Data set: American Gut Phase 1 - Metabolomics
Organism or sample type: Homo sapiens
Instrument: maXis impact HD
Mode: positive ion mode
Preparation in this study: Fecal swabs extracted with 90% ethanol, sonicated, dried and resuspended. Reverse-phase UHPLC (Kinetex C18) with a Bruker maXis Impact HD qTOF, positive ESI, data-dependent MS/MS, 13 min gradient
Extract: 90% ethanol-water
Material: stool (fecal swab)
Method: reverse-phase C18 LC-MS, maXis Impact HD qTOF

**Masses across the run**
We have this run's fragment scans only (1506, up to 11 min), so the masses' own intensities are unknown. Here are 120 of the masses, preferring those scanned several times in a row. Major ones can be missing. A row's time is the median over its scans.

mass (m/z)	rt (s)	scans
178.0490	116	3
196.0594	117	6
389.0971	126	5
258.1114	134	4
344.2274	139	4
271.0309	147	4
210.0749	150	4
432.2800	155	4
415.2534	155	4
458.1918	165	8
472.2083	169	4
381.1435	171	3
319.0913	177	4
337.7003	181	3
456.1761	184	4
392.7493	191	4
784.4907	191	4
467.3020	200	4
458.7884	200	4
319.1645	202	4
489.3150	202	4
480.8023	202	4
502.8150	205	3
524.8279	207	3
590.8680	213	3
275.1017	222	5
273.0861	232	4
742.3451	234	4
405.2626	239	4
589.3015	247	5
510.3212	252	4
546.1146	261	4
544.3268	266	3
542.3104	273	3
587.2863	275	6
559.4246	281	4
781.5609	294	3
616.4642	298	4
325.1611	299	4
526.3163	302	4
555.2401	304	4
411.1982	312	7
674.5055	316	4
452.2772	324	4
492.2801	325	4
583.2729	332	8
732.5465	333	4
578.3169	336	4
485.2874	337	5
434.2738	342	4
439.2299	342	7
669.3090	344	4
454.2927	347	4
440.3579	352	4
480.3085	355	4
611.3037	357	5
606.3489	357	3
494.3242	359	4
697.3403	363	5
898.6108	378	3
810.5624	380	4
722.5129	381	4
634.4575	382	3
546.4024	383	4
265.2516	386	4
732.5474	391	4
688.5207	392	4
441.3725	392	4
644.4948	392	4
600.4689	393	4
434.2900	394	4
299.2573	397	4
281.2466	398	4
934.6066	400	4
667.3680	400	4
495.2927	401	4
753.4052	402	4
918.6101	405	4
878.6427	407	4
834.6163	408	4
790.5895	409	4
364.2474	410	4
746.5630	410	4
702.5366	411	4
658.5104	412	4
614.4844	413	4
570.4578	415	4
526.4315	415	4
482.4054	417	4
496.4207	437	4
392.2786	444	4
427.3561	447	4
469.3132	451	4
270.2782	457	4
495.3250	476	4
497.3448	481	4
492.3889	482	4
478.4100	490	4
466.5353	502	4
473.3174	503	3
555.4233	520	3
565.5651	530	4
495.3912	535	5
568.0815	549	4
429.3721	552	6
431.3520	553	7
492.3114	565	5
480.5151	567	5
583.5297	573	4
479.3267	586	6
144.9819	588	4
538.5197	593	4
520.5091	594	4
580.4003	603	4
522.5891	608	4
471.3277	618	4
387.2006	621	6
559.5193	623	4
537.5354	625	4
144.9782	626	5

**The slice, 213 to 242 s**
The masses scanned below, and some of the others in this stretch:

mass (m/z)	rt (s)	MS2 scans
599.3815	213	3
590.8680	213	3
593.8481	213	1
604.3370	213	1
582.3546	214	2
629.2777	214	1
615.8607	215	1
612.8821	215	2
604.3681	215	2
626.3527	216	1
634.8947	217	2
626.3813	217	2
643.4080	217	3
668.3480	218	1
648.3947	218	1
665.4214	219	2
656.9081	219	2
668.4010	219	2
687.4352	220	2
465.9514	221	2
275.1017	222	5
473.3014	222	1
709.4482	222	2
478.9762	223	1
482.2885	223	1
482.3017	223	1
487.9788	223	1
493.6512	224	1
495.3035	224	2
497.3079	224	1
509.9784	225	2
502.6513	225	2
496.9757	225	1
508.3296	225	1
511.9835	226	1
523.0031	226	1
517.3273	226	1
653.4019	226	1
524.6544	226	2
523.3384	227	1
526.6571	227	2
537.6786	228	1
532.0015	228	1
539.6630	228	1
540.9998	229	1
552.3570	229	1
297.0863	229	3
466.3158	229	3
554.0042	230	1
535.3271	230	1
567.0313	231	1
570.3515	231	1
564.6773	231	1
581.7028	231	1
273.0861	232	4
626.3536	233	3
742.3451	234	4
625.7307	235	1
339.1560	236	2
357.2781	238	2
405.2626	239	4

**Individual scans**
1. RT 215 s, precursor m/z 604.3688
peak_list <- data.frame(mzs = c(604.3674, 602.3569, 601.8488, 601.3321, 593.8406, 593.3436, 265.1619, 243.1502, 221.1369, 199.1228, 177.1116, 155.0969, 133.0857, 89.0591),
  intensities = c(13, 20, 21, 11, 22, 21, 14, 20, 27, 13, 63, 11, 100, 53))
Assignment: Ion formula probably C30H54NO11+. A better scan would help confirm this.
Peaks:
- 89.0591 C4H9O2+
- 133.0857 C6H13O3+
- 177.1116 C8H17O4+
- 221.1369 C10H21O5+
- 604.3674 precursor

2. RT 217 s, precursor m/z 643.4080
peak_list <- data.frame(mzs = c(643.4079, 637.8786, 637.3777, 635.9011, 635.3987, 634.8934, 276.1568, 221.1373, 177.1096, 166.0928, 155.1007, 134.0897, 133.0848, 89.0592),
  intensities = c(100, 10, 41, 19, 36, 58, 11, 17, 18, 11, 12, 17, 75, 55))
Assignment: Ion formula probably C34H59O11+. A better scan would help confirm this.

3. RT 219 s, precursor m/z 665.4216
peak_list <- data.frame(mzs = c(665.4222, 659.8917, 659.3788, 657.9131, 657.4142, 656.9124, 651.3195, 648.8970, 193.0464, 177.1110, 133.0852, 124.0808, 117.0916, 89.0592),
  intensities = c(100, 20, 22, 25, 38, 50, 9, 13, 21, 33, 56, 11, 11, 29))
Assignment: Ion formula probably C32H66KO11+. A better scan would help confirm this.

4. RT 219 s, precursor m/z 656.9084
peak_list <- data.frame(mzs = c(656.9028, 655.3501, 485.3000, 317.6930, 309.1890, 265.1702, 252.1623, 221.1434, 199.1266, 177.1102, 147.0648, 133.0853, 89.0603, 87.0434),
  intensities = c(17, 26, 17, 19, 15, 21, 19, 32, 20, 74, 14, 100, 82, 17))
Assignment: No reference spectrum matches. No formula scored well. By mass alone: 89.0603 C4H9O2+, 87.0434 C4H7O2+.

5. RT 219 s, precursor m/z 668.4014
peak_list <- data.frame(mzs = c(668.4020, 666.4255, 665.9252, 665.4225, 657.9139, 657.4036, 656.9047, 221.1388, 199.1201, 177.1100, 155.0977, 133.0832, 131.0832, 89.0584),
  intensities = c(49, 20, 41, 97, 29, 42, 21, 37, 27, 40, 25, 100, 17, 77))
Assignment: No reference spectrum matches. No formula scored well.

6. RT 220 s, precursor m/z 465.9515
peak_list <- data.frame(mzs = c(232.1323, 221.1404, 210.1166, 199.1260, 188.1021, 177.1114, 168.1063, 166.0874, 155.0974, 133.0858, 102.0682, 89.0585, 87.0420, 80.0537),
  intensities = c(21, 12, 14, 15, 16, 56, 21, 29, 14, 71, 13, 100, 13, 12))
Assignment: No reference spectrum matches. No formula scored well. By mass alone: 89.0585 C4H9O2+.

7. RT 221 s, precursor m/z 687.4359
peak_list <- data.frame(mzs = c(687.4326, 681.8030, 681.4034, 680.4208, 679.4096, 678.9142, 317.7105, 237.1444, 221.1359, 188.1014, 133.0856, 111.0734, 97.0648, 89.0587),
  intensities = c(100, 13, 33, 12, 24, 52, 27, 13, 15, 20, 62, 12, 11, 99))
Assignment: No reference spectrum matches. No formula scored well. By mass alone: 97.0648 C6H9O+, 89.0587 C4H9O2+.

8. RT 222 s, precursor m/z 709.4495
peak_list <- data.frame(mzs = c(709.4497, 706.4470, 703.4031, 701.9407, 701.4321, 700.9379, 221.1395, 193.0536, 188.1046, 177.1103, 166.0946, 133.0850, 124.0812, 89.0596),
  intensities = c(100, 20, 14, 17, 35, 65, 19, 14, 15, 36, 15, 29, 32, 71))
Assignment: Ion formula probably C34H65N2O13+. This ion alone may not settle the call.

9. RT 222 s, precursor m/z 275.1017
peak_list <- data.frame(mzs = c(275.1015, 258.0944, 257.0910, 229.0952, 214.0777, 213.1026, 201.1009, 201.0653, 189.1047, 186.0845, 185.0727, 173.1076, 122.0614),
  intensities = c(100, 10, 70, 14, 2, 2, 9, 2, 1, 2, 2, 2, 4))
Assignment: Ion C14H15N2O4+, likely [M+H]+ of C14H14N2O4; structure open. A better scan would help confirm this.
Peaks:
- 201.1009 C12H13N2O+ (loss of C2H2O3)
- 257.0910 C14H13N2O3+ (loss of H2O)
- 275.1015 precursor

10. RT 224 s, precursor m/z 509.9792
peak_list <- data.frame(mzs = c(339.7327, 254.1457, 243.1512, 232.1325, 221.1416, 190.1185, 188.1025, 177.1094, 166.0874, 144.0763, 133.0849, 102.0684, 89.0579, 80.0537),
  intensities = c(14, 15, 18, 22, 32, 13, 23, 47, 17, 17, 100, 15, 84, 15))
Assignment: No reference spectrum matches. No formula scored well. By mass alone: 144.0763 C5H10N3O2+.

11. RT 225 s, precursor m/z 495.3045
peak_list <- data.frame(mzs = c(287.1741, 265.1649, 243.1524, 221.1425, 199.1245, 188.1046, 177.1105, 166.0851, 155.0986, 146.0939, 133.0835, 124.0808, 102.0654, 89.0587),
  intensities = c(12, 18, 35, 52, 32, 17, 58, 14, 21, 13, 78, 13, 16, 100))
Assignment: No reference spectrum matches. No formula scored well. By mass alone: 102.0654 C3H8N3O+, 89.0587 C4H9O2+.

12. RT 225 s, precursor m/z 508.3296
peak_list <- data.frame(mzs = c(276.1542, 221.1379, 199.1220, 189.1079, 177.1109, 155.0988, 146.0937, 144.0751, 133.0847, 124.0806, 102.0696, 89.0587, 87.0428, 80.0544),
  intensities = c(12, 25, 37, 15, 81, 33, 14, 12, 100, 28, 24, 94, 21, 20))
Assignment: Ion formula probably C28H46NO7+. A better scan would help confirm this.

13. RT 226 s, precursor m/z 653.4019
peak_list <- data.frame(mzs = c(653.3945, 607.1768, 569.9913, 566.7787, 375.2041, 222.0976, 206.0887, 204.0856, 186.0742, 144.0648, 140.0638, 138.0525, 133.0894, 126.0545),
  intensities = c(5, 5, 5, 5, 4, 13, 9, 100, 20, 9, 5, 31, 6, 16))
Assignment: Ion formula probably C34H57N2O10+.
Chance of each structure for C34H56N2O10 [M+H]+:
- CC(=O)NC1C(OC2CCC3(C)C(C2)CC(O)C2C3CCC3(C)C(C(C)CCC(=O)NCC(=O)O)CCC23)OC(CO)C(O)C1O, p=0.29
- CC(=O)NC1C(OC2CCC3(C)C(CCC4C3CC(O)C3(C)C(C(C)CCC(=O)NCC(=O)O)CCC43)C2)OC(CO)C(O)C1O, p=0.22
- CC(=O)NC1C(OC2CC3CC(O)CCC3(C)C3CCC4(C)C(C(C)CCC(=O)NCC(=O)O)CCC4C23)OC(CO)C(O)C1O, p=0.07
- not listed, p=0.42
Peaks:
- 126.0545 C6H8NO2+
- 144.0648 C6H10NO3+
- 204.0856 C8H14NO5+
- 222.0976 C8H16NO6+
- 653.3945 precursor

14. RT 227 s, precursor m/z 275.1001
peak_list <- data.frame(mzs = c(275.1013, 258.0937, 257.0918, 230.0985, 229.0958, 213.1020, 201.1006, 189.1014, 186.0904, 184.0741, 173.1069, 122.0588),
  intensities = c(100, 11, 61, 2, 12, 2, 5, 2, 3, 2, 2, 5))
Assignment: Ion C14H15N2O4+, likely [M+H]+ of C14H14N2O4; structure open.
Peaks:
- 122.0588 C7H8NO+
- 186.0904 C12H12NO+ (loss of C2H3NO3)
- 229.0958 C13H13N2O2+ (loss of CH2O2)
- 257.0918 C14H13N2O3+ (loss of H2O)
- 275.1013 precursor

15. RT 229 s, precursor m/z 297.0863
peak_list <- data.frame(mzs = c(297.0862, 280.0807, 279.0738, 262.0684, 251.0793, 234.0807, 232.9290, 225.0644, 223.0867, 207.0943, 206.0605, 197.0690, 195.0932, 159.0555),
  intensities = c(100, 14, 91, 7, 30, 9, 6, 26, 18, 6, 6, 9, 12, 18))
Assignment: Ion C16H13N2O4+, likely [M+H]+ of C16H12N2O4; structure open.

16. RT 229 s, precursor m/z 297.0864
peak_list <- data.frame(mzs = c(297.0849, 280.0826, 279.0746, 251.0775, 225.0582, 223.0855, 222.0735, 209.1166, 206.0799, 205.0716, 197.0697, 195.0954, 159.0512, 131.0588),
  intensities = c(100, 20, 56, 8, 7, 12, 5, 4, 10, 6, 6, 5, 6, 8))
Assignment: Ion C16H13N2O4+, likely [M+H]+ of C16H12N2O4; structure open.
Peaks:
- 197.0697 C12H9N2O+
- 223.0855 C14H11N2O+ (loss of C2H2O3)
- 279.0746 C16H11N2O3+ (loss of H2O)
- 280.0826 C16H12N2O3+•
- 297.0849 precursor

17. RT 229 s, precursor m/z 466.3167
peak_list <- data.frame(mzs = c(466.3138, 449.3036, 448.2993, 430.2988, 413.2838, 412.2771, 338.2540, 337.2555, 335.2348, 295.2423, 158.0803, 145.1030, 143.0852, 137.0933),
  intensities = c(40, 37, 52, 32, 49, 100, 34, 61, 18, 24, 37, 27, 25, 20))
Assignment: Composition C26H44NO6+; not identified further. Some main peaks are unassigned, so the spectrum may be mixed.

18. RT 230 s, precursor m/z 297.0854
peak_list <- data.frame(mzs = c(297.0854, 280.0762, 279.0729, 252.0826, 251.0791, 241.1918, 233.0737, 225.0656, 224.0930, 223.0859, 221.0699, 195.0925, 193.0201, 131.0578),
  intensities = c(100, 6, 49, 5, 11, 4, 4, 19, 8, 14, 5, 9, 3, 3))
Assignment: Ion formula probably C14H14N2NaO4+. This ion alone may not settle the call.
Peaks:
- 131.0578 C6H8N2Na+
- 195.0925 C13H11N2+
- 221.0699 C14H9N2O+
- 223.0859 C14H11N2O+
- 225.0656 C13H9N2O2+
- 251.0791 C13H12N2NaO2+ (loss of CH2O2)
- 279.0729 C14H12N2NaO3+ (loss of H2O)
- 297.0854 precursor

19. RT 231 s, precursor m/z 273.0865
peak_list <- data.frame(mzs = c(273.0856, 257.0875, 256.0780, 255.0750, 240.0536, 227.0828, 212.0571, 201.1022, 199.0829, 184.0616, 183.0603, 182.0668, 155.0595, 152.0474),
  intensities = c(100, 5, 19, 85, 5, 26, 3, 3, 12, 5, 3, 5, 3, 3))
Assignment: Ion C14H13N2O4+, likely [M+H]+ of C14H12N2O4; structure open.
Peaks:
- 255.0750 C14H11N2O3+ (loss of H2O)
- 273.0856 precursor

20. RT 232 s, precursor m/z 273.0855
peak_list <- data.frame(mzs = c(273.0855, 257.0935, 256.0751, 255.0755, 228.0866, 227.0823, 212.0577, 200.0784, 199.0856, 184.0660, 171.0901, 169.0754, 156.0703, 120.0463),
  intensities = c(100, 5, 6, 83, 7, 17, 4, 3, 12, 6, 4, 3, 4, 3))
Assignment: Composition C14H13N2O4+; not identified further. A better scan would help confirm this.
Peaks:
- 199.0856 C12H11N2O+ (loss of C2H2O3)
- 227.0823 C13H11N2O2+ (loss of CH2O2)
- 255.0755 C14H11N2O3+ (loss of H2O)
- 273.0855 precursor

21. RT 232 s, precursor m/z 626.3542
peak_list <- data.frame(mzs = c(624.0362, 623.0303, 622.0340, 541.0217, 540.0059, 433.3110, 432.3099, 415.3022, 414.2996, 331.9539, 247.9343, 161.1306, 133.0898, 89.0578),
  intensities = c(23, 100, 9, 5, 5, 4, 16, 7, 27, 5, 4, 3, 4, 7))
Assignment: Ion formula probably C32H52NO11+. Some main peaks are unassigned, so the spectrum may be mixed.

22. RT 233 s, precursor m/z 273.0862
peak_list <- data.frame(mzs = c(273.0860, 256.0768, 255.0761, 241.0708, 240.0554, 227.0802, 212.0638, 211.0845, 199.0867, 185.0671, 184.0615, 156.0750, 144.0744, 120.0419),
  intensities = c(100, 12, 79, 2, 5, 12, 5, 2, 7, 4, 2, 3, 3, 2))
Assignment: Ion C14H13N2O4+, likely [M+H]+ of C14H12N2O4; structure open.
Peaks:
- 199.0867 C12H11N2O+ (loss of C2H2O3)
- 227.0802 C13H11N2O2+ (loss of CH2O2)
- 255.0761 C14H11N2O3+ (loss of H2O)
- 273.0860 precursor

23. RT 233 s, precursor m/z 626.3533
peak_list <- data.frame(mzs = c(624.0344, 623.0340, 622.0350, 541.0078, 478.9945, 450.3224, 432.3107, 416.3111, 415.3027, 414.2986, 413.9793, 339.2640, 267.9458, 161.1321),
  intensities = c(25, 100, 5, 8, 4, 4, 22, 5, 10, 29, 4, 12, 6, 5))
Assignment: Ion C32H52NO11+, likely [M+H]+ of C32H51NO11; structure open. Some main peaks are unassigned, so the spectrum may be mixed.

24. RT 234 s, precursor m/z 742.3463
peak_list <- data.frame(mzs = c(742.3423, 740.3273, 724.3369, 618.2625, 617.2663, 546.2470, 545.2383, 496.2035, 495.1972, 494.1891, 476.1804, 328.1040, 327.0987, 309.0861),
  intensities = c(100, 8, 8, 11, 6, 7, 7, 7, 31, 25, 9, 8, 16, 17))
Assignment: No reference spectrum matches. No formula scored well. Neutral losses: H2O to 724.3369.

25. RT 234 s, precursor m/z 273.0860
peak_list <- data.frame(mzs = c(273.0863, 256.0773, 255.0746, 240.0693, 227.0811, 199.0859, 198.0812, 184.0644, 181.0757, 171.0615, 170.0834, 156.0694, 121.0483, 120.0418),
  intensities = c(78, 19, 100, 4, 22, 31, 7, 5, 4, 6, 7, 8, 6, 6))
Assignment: Ion C14H13N2O4+, likely [M+H]+ of C14H12N2O4; structure open.
Peaks:
- 181.0757 C12H9N2+ (loss of C2H4O4)
- 199.0859 C12H11N2O+ (loss of C2H2O3)
- 227.0811 C13H11N2O2+ (loss of CH2O2)
- 255.0746 C14H11N2O3+ (loss of H2O)
- 273.0863 precursor

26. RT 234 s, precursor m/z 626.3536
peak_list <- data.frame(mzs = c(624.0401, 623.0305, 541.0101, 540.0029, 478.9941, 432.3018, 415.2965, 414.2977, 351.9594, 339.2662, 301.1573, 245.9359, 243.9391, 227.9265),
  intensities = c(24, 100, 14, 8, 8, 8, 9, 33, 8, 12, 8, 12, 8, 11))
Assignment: Ion formula probably C32H52NO11+. Some main peaks are unassigned, so the spectrum may be mixed.

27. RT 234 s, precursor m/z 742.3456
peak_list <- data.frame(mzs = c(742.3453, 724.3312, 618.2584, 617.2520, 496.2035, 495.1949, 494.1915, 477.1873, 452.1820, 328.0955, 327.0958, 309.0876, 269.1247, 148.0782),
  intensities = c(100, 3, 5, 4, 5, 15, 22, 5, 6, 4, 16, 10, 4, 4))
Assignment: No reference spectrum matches. No formula scored well. Neutral losses: H2O to 724.3312.

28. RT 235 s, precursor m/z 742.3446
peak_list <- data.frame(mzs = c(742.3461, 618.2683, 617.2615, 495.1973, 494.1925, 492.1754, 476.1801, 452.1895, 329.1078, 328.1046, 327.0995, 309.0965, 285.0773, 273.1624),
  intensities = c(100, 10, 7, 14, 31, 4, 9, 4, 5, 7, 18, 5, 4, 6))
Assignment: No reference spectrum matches. No formula scored well.

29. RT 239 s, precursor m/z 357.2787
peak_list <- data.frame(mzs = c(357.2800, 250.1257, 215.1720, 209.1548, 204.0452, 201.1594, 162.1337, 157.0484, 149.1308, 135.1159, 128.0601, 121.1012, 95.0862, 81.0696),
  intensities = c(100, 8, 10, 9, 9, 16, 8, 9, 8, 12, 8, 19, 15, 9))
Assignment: Ion formula probably C24H37O2+.

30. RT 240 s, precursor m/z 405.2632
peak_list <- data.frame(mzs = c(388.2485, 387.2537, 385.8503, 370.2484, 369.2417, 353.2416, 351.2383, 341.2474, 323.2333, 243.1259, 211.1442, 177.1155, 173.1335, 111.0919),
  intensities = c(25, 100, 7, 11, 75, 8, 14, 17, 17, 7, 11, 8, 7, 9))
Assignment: Ion C24H37O5+, likely [M+H]+ of C24H36O5; structure open.
Chance of each structure for C24H36O5 [M+H]+:
- 3alpha-Hydroxy-1,7-dioxo-5beta-cholan-24-oic Acid, CC(CCC(=O)O)C1CCC2C3C(=O)CC4CC(O)CC(=O)C4(C)C3CCC12C, p=0.05
- 3alpha,11-Dihydroxy-12-oxo-5beta-chol-9(11)-en-24-oic Acid, CC(CCC(=O)O)C1CCC2C3CCC4CC(O)CCC4(C)C3=C(O)C(=O)C12C, p=0.04
- 2beta,3beta-Dihydroxy-6-oxo-5alpha-chol-7-en-24-oic acid, CC(CCC(=O)O)C1CCC2C3=CC(=O)C4CC(O)C(O)CC4(C)C3CCC21C, p=0.04
- not listed, p=0.87
Peaks:
- 341.2474 C23H33O2+ (loss of CH2O2 + H2O)
- 369.2417 C24H33O3+ (loss of 2 H2O)
- 370.2484 C24H34O3+•
- 387.2537 C24H35O4+ (loss of H2O)

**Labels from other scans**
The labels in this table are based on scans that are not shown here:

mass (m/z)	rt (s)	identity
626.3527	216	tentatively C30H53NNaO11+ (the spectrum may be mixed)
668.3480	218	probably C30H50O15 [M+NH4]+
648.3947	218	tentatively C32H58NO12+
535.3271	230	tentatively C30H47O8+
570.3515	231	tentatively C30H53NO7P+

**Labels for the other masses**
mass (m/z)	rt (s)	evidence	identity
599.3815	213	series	probably a PEG-type polymer or detergent, in a series 44.026 Da apart in neutral mass
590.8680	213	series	probably a PEG-type polymer or detergent, in a series 44.026 Da apart in neutral mass
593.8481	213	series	probably a PEG-type polymer or detergent, in a series 44.026 Da apart in neutral mass
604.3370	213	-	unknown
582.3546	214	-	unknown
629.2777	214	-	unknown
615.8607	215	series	probably a PEG-type polymer or detergent, in a series 44.026 Da apart in neutral mass
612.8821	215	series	probably a PEG-type polymer or detergent, in a series 44.026 Da apart in neutral mass
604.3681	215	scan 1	tentatively C30H54NO11+
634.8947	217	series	probably a PEG-type polymer or detergent, in a series 44.026 Da apart in neutral mass
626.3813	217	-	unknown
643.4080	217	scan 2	tentatively C34H59O11+, in a PEG-type series, so probably a contaminant
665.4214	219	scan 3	tentatively C32H66KO11+
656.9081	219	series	probably a PEG-type polymer or detergent, in a series 44.026 Da apart in neutral mass
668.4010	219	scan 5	unknown
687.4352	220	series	probably a PEG-type polymer or detergent, in a series 44.026 Da apart in neutral mass
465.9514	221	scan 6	unknown
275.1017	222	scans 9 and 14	probably C14H14N2O4 [M+H]+
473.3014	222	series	probably a PEG-type polymer or detergent, in a series 44.026 Da apart in neutral mass
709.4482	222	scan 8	tentatively C34H65N2O13+
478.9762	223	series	probably a PEG-type polymer or detergent, in a series 44.026 Da apart in neutral mass
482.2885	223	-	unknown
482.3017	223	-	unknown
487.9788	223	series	probably a PEG-type polymer or detergent, in a series 44.026 Da apart in neutral mass
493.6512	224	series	probably a PEG-type polymer or detergent, in a series 44.026 Da apart in neutral mass
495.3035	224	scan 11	unknown
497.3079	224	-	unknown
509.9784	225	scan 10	unknown
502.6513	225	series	probably a PEG-type polymer or detergent, in a series 44.026 Da apart in neutral mass
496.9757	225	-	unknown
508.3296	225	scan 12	tentatively C28H46NO7+, in a PEG-type series, so probably a contaminant
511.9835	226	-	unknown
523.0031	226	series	probably a PEG-type polymer or detergent, in a series 44.026 Da apart in neutral mass
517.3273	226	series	probably a PEG-type polymer or detergent, in a series 44.026 Da apart in neutral mass
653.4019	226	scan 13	tentatively C34H57N2O10+
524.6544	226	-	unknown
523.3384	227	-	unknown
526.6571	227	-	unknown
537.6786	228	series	probably a PEG-type polymer or detergent, in a series 44.026 Da apart in neutral mass
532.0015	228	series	probably a PEG-type polymer or detergent, in a series 44.026 Da apart in neutral mass
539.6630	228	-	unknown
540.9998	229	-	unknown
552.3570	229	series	probably a PEG-type polymer or detergent, in a series 44.026 Da apart in neutral mass
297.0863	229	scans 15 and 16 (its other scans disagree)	probably C16H12N2O4 [M+H]+
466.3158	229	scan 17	probably C26H44NO6+ (the spectrum may be mixed)
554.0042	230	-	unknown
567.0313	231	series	probably a PEG-type polymer or detergent, in a series 44.026 Da apart in neutral mass
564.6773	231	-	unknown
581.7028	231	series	probably a PEG-type polymer or detergent, in a series 44.026 Da apart in neutral mass
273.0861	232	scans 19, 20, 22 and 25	probably C14H12N2O4 [M+H]+
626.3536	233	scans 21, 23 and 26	probably C32H51NO11 [M+H]+ (the spectrum may be mixed)
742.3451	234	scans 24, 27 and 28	unknown
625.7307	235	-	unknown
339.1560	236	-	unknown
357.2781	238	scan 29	tentatively C24H37O2+
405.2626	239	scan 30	probably C24H36O5 [M+H]+